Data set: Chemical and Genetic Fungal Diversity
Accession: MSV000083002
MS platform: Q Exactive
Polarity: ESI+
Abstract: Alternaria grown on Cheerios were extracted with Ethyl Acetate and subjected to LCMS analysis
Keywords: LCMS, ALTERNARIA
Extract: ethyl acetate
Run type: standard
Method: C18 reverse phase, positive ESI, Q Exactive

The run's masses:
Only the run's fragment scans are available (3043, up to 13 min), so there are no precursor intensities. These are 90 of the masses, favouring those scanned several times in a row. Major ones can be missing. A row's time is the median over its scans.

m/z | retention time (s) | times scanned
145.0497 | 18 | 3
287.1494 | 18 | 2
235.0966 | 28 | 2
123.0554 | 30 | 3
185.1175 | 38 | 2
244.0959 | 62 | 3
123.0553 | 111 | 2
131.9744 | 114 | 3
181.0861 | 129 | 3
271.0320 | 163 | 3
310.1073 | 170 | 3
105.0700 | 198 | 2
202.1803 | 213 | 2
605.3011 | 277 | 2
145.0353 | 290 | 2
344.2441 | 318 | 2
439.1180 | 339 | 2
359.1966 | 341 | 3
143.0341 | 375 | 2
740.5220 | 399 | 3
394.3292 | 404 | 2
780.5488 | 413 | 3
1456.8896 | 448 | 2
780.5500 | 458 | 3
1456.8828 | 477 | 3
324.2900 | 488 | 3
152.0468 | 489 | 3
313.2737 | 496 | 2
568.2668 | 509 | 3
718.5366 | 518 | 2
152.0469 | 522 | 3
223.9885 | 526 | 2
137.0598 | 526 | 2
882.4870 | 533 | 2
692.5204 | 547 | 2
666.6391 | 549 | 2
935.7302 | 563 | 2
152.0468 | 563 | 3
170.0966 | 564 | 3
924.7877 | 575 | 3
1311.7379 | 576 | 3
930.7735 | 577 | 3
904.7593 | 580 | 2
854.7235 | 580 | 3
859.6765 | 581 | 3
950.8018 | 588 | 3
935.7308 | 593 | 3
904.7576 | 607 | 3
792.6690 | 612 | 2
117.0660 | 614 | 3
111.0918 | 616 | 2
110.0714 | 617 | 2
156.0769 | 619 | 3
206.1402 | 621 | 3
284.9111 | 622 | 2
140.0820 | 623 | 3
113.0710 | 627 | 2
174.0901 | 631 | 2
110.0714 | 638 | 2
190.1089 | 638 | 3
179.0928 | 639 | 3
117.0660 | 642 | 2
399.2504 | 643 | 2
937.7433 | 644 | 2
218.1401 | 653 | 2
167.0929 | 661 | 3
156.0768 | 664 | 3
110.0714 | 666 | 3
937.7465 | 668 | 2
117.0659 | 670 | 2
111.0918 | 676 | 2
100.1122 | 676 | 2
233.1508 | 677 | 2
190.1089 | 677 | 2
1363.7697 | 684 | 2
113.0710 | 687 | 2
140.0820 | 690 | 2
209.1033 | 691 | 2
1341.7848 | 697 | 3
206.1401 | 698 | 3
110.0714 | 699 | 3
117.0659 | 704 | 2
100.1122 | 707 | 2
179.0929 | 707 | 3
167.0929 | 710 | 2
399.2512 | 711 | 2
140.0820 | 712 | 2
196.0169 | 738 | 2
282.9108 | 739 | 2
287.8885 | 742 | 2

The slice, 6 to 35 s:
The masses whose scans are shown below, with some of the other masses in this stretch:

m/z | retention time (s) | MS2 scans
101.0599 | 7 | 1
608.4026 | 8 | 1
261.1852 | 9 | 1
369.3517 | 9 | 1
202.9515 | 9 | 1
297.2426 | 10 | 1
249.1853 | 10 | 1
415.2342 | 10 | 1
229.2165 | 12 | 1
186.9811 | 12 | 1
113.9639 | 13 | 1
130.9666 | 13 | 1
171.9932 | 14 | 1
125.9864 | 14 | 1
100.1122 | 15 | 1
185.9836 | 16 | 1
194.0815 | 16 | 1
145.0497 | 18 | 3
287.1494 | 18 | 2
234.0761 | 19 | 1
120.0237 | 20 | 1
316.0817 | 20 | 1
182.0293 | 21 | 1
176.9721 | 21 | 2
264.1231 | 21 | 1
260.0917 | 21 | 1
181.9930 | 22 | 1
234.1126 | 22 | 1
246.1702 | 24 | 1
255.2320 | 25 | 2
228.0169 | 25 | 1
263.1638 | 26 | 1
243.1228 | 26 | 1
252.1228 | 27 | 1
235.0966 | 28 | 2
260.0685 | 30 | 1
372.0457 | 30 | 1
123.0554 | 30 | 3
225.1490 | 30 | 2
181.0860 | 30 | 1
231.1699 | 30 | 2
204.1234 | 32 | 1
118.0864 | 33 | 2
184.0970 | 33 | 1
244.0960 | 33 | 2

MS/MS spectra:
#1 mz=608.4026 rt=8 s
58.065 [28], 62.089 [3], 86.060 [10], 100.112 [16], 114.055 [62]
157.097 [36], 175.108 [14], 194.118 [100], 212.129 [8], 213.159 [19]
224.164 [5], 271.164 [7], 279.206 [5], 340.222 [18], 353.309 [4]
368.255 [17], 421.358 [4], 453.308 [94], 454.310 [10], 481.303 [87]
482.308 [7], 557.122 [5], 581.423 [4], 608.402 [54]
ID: C31H54N5O7+; most likely C31H53N5O7 as [M+H]+. No structure assigned. Confidence 0.99. Likely class: Peptidomimetics.
Peak assignments: m/z 608.402 precursor | m/z 481.303 C24H41N4O6+ | m/z 453.308 C23H41N4O5+ | m/z 421.358 C29H45N2+ | m/z 368.255 C19H34N3O4+ | m/z 340.222 C17H30N3O4+ | m/z 279.206 C16H27N2O2+ | m/z 224.164 C13H22NO2+ | m/z 213.159 C11H21N2O2+ | m/z 194.118 C11H16NO2+ | m/z 175.108 C7H15N2O3+ | m/z 157.097 C7H13N2O2+ | m/z 114.055 C5H8NO2+ | m/z 100.112 C6H14N+ | m/z 86.060 C4H8NO+ | m/z 58.065 C3H8N+
Chance of each structure for C31H53N5O7 [M+H]+: CCC(C)C1NC(=O)C2CCCN2C(=O)C(C(C)CC)OC(=O)CCNC(=O)C(C)N(C)C(=O)C(C(C)CC)N(C)C1=O 0.07 | CCC(C)C1N=C(O)C2CCCN2C(=O)C(CC(C)C)OC(=O)CCN=C(O)C(C)N(C)C(=O)C(C(C)CC)N(C)C1=O 0.06 | something else 0.87

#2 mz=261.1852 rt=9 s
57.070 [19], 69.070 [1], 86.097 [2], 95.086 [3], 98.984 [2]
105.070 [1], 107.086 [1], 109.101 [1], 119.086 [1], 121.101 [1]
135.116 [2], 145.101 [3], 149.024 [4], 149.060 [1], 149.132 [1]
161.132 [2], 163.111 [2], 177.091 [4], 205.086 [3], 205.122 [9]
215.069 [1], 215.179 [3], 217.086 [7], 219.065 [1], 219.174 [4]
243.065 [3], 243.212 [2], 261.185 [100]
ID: The ion is C17H25O2+. Confidence 0.94.
Peak assignments: m/z 261.185 precursor | m/z 219.174 C15H23O+ | m/z 215.179 C16H23+ | m/z 205.122 C13H17O2+ | m/z 177.091 C11H13O2+ | m/z 163.111 C11H15O+ | m/z 161.132 C12H17+ | m/z 149.132 C11H17+ | m/z 149.060 C9H9O2+ | m/z 145.101 C11H13+ | m/z 135.116 C10H15+ | m/z 121.101 C9H13+ | m/z 119.086 C9H11+ | m/z 109.101 C8H13+ | m/z 107.086 C8H11+ | m/z 105.070 C8H9+ | m/z 95.086 C7H11+ | m/z 69.070 C5H9+ | m/z 57.070 C4H9+

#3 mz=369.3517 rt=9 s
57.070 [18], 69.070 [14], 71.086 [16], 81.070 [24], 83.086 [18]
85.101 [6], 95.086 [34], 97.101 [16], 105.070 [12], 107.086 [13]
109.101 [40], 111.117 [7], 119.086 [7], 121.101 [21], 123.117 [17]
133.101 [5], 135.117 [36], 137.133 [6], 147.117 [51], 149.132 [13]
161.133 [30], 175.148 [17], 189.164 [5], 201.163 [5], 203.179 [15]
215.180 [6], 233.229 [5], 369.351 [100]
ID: The ion is C27H45+. Confidence 1.00. Likely class: Steroids and steroid derivatives.
Peak assignments: m/z 369.351 precursor | m/z 215.180 C16H23+ | m/z 203.179 C15H23+ | m/z 201.163 C15H21+ | m/z 189.164 C14H21+ | m/z 175.148 C13H19+ | m/z 161.133 C12H17+ | m/z 149.132 C11H17+ | m/z 147.117 C11H15+ | m/z 137.133 C10H17+ | m/z 135.117 C10H15+ | m/z 133.101 C10H13+ | m/z 123.117 C9H15+ | m/z 121.101 C9H13+ | m/z 119.086 C9H11+ | m/z 111.117 C8H15+ | m/z 109.101 C8H13+ | m/z 107.086 C8H11+ | m/z 105.070 C8H9+ | m/z 97.101 C7H13+ | m/z 95.086 C7H11+ | m/z 85.101 C6H13+ | m/z 83.086 C6H11+ | m/z 81.070 C6H9+ | m/z 71.086 C5H11+ | m/z 69.070 C5H9+ | m/z 57.070 C4H9+

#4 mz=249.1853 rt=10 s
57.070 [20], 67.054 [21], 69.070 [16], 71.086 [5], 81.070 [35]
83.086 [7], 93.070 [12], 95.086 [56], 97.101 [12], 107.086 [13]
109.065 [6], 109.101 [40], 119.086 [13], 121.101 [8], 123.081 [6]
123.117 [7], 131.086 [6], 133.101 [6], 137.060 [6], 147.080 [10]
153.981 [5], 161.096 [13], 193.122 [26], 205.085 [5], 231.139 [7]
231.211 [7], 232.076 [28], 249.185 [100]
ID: The ion is C16H25O2+. Confidence 0.98.
Peak assignments: m/z 249.185 precursor | m/z 193.122 C12H17O2+ | m/z 161.096 C11H13O+ | m/z 147.080 C10H11O+ | m/z 137.060 C8H9O2+ | m/z 133.101 C10H13+ | m/z 131.086 C10H11+ | m/z 123.117 C9H15+ | m/z 123.081 C8H11O+ | m/z 121.101 C9H13+ | m/z 119.086 C9H11+ | m/z 109.101 C8H13+ | m/z 109.065 C7H9O+ | m/z 107.086 C8H11+ | m/z 97.101 C7H13+ | m/z 95.086 C7H11+ | m/z 93.070 C7H9+ | m/z 83.086 C6H11+ | m/z 81.070 C6H9+ | m/z 71.086 C5H11+ | m/z 69.070 C5H9+ | m/z 67.054 C5H7+ | m/z 57.070 C4H9+

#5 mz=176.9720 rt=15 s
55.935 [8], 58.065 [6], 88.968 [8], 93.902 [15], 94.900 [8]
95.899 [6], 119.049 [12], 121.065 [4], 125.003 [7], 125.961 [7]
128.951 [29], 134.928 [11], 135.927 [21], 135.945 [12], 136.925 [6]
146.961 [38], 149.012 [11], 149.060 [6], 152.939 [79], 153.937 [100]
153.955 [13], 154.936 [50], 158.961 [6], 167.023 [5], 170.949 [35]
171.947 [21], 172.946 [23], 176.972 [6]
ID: Reads as inorganic or metal-containing ion. Confidence 0.65.

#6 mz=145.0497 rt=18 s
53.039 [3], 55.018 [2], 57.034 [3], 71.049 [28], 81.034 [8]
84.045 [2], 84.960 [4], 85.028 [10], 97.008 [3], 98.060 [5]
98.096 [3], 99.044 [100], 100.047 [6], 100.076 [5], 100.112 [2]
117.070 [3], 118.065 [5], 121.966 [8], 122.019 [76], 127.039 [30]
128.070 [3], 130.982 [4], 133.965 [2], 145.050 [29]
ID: The ion is C6H9O4+. Confidence 1.00.
Peak assignments: m/z 145.050 precursor | m/z 127.039 C6H7O3+ | m/z 99.044 C5H7O2+ | m/z 85.028 C4H5O2+ | m/z 81.034 C5H5O+ | m/z 71.049 C4H7O+

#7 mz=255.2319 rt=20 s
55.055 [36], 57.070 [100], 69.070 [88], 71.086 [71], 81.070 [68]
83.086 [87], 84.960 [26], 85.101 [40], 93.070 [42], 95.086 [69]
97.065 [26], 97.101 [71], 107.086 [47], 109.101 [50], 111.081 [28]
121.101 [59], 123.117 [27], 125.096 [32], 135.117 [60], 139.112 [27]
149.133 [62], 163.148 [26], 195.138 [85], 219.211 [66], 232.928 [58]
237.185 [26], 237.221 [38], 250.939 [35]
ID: The ion is C16H31O2+. Confidence 1.00. Likely class: Fatty Acyls.
Peak assignments: m/z 237.221 C16H29O+ | m/z 219.211 C16H27+ | m/z 139.112 C9H15O+ | m/z 135.117 C10H15+ | m/z 125.096 C8H13O+ | m/z 123.117 C9H15+ | m/z 121.101 C9H13+ | m/z 111.081 C7H11O+ | m/z 109.101 C8H13+ | m/z 107.086 C8H11+ | m/z 97.101 C7H13+ | m/z 97.065 C6H9O+ | m/z 95.086 C7H11+ | m/z 93.070 C7H9+ | m/z 85.101 C6H13+ | m/z 83.086 C6H11+ | m/z 81.070 C6H9+ | m/z 71.086 C5H11+ | m/z 69.070 C5H9+ | m/z 57.070 C4H9+ | m/z 55.055 C4H7+

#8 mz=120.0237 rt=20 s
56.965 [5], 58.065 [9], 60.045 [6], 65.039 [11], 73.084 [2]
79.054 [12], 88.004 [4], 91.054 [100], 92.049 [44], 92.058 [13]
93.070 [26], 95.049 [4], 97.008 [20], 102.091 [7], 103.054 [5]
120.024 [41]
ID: By mass alone: 60.045 C2H6NO+. Formula: undetermined. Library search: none.

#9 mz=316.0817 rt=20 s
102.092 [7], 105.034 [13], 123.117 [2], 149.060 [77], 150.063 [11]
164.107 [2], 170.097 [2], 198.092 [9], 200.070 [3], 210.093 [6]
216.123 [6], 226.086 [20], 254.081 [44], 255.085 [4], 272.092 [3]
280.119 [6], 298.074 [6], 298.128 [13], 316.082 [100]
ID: C16H14NO6+; most likely C16H13NO6 as [M+H]+. No structure assigned. Confidence 0.80.
Peak assignments: m/z 316.082 precursor | m/z 272.092 C15H14NO4+ | m/z 254.081 C15H12NO3+ | m/z 226.086 C14H12NO2+ | m/z 200.070 C12H10NO2+ | m/z 198.092 C13H12NO+ | m/z 149.060 C9H9O2+ | m/z 105.034 C7H5O+

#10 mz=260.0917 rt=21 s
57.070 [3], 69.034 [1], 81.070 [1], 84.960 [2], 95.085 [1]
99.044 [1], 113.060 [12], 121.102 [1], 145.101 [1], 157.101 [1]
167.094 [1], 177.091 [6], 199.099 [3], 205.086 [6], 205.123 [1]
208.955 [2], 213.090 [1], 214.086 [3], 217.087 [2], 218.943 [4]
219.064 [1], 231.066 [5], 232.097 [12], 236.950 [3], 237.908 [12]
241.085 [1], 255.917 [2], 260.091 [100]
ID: The ion is C14H14NO4+. Confidence 0.96.
Peak assignments: m/z 260.091 precursor | m/z 232.097 C13H14NO3+ | m/z 231.066 C13H11O4+ | m/z 219.064 C12H11O4+ | m/z 217.087 C13H13O3+ | m/z 214.086 C13H12NO2+ | m/z 205.086 C12H13O3+ | m/z 199.099 C13H13NO+• | m/z 177.091 C11H13O2+ | m/z 157.101 C12H13+ | m/z 145.101 C11H13+ | m/z 113.060 C6H9O2+ | m/z 99.044 C5H7O2+ | m/z 81.070 C6H9+ | m/z 69.034 C4H5O+ | m/z 57.070 C4H9+

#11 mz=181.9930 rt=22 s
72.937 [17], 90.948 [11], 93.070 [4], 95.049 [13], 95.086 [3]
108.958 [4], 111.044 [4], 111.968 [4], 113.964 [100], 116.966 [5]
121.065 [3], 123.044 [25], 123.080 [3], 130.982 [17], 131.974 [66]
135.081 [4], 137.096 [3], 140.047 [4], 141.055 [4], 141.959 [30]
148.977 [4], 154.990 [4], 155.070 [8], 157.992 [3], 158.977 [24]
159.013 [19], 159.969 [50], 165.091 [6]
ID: Reads as inorganic or metal-containing ion. Confidence 0.80.

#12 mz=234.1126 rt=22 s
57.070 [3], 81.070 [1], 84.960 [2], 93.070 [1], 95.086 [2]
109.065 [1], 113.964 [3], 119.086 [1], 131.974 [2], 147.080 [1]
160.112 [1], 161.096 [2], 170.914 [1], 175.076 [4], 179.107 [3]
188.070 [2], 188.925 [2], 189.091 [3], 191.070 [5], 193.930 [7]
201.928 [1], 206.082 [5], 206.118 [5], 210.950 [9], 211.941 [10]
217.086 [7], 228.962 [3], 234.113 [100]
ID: Best ion formula, uncertain: C13H16NO3+. Confidence 0.72.
Peak assignments: m/z 234.113 precursor | m/z 217.086 C13H13O3+ | m/z 206.118 C12H16NO2+ | m/z 206.082 C11H12NO3+ | m/z 191.070 C11H11O3+ | m/z 189.091 C12H13O2+ | m/z 188.070 C11H10NO2+ | m/z 179.107 C11H15O2+ | m/z 175.076 C11H11O2+ | m/z 161.096 C11H13O+ | m/z 160.112 C11H14N+ | m/z 147.080 C10H11O+ | m/z 119.086 C9H11+ | m/z 109.065 C7H9O+ | m/z 95.086 C7H11+ | m/z 93.070 C7H9+ | m/z 81.070 C6H9+ | m/z 57.070 C4H9+

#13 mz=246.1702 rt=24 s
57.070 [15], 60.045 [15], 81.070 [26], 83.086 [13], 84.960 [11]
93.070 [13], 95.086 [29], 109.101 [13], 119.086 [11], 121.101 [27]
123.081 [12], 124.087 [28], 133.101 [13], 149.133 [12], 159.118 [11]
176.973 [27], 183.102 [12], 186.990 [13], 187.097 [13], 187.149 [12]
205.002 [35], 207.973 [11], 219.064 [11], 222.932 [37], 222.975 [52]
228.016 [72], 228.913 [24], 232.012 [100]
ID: Best ion formula, uncertain: C12H24NO4+.

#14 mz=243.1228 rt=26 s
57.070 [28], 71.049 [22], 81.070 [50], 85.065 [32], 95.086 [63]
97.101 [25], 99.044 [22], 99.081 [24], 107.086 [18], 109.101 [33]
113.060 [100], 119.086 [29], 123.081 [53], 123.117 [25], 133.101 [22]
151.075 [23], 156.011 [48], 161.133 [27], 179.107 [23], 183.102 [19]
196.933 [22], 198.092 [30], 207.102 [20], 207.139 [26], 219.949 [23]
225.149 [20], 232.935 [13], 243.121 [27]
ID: C12H19O5+; most likely C12H18O5 as [M+H]+. No structure assigned. Confidence 0.80.
Peak assignments: m/z 243.121 precursor | m/z 207.102 C12H15O3+ | m/z 183.102 C10H15O3+ | m/z 179.107 C11H15O2+ | m/z 151.075 C9H11O2+ | m/z 133.101 C10H13+ | m/z 123.117 C9H15+ | m/z 123.081 C8H11O+ | m/z 119.086 C9H11+ | m/z 113.060 C6H9O2+ | m/z 109.101 C8H13+ | m/z 107.086 C8H11+ | m/z 99.081 C6H11O+ | m/z 99.044 C5H7O2+ | m/z 97.101 C7H13+ | m/z 95.086 C7H11+ | m/z 85.065 C5H9O+ | m/z 81.070 C6H9+ | m/z 71.049 C4H7O+ | m/z 57.070 C4H9+

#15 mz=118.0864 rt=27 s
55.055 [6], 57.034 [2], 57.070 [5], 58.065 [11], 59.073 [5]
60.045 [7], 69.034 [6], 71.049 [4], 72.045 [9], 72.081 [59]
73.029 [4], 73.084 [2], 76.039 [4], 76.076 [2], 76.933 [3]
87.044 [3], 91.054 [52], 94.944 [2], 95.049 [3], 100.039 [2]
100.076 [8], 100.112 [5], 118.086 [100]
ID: The ion is C5H12NO2+. Confidence 1.00.
Peak assignments: m/z 118.086 precursor | m/z 100.076 C5H10NO+ | m/z 87.044 C4H7O2+ | m/z 76.039 C2H6NO2+ | m/z 73.029 C3H5O2+ | m/z 72.081 C4H10N+ | m/z 72.045 C3H6NO+ | m/z 71.049 C4H7O+ | m/z 69.034 C4H5O+ | m/z 60.045 C2H6NO+ | m/z 58.065 C3H8N+ | m/z 57.070 C4H9+ | m/z 55.055 C4H7+

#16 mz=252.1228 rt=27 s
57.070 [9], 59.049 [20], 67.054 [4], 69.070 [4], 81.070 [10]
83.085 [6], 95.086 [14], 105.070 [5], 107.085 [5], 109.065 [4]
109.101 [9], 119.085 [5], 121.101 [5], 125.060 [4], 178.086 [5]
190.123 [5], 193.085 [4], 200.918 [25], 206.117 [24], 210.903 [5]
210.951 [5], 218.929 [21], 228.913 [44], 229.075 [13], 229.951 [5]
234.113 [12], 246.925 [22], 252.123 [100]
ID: Best ion formula, uncertain: C13H18NO4+.

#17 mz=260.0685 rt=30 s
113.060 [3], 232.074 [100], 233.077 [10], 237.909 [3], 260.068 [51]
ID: Best ion formula, uncertain: C12H15KNO3+. This ion alone may not settle the call. Confidence 0.58.
Peak assignments: m/z 260.068 precursor | m/z 232.074 C11H15KNO2+

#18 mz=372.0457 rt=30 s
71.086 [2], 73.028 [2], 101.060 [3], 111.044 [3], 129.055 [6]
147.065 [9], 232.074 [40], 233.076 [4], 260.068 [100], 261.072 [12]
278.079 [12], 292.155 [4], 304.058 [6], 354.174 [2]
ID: By mass alone: 147.065 C6H11O4+, 129.055 C6H9O3+. Formula: undetermined. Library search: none.

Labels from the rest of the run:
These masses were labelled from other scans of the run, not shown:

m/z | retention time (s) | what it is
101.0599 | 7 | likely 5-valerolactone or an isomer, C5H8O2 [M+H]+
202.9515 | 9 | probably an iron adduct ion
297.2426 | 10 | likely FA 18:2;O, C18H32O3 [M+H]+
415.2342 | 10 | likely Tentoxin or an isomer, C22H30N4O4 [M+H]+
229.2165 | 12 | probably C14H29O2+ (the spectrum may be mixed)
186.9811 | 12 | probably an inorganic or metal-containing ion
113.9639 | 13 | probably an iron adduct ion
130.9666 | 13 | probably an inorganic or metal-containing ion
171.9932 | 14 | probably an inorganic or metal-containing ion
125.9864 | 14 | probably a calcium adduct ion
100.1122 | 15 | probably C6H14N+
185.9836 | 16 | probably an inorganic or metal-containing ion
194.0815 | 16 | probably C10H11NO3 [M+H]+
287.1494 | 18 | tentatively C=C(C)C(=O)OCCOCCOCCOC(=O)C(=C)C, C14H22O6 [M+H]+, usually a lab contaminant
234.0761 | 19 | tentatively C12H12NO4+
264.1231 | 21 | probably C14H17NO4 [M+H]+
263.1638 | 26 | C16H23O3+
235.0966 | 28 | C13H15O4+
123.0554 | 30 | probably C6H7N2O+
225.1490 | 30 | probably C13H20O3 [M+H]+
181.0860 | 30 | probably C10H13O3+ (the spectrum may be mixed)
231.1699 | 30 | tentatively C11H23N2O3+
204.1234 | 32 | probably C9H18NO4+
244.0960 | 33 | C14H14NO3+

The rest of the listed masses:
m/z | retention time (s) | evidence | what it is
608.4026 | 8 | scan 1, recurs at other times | probably C31H53N5O7 [M+H]+ (perhaps background, or a peak's tail)
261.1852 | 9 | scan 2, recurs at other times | C17H25O2+ (perhaps background, or a peak's tail)
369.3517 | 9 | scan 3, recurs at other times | C27H45+ (perhaps background, or a peak's tail)
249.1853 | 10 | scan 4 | C16H25O2+
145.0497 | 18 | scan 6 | C6H9O4+
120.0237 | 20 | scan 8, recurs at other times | unassigned (perhaps background, or a peak's tail)
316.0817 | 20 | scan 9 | probably C16H13NO6 [M+H]+
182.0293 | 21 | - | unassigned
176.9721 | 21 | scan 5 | probably an inorganic or metal-containing ion
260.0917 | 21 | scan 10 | C14H14NO4+
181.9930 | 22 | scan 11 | probably an inorganic or metal-containing ion
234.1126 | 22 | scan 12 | tentatively C13H16NO3+
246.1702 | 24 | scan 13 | tentatively C12H24NO4+
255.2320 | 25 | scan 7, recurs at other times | C16H31O2+ (perhaps background, or a peak's tail)
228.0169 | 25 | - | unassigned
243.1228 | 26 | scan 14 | probably C12H18O5 [M+H]+
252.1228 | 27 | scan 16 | tentatively C13H18NO4+
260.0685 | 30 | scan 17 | tentatively C12H15KNO3+
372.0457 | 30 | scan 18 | unassigned
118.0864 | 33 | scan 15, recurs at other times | C5H12NO2+ (perhaps background, or a peak's tail)
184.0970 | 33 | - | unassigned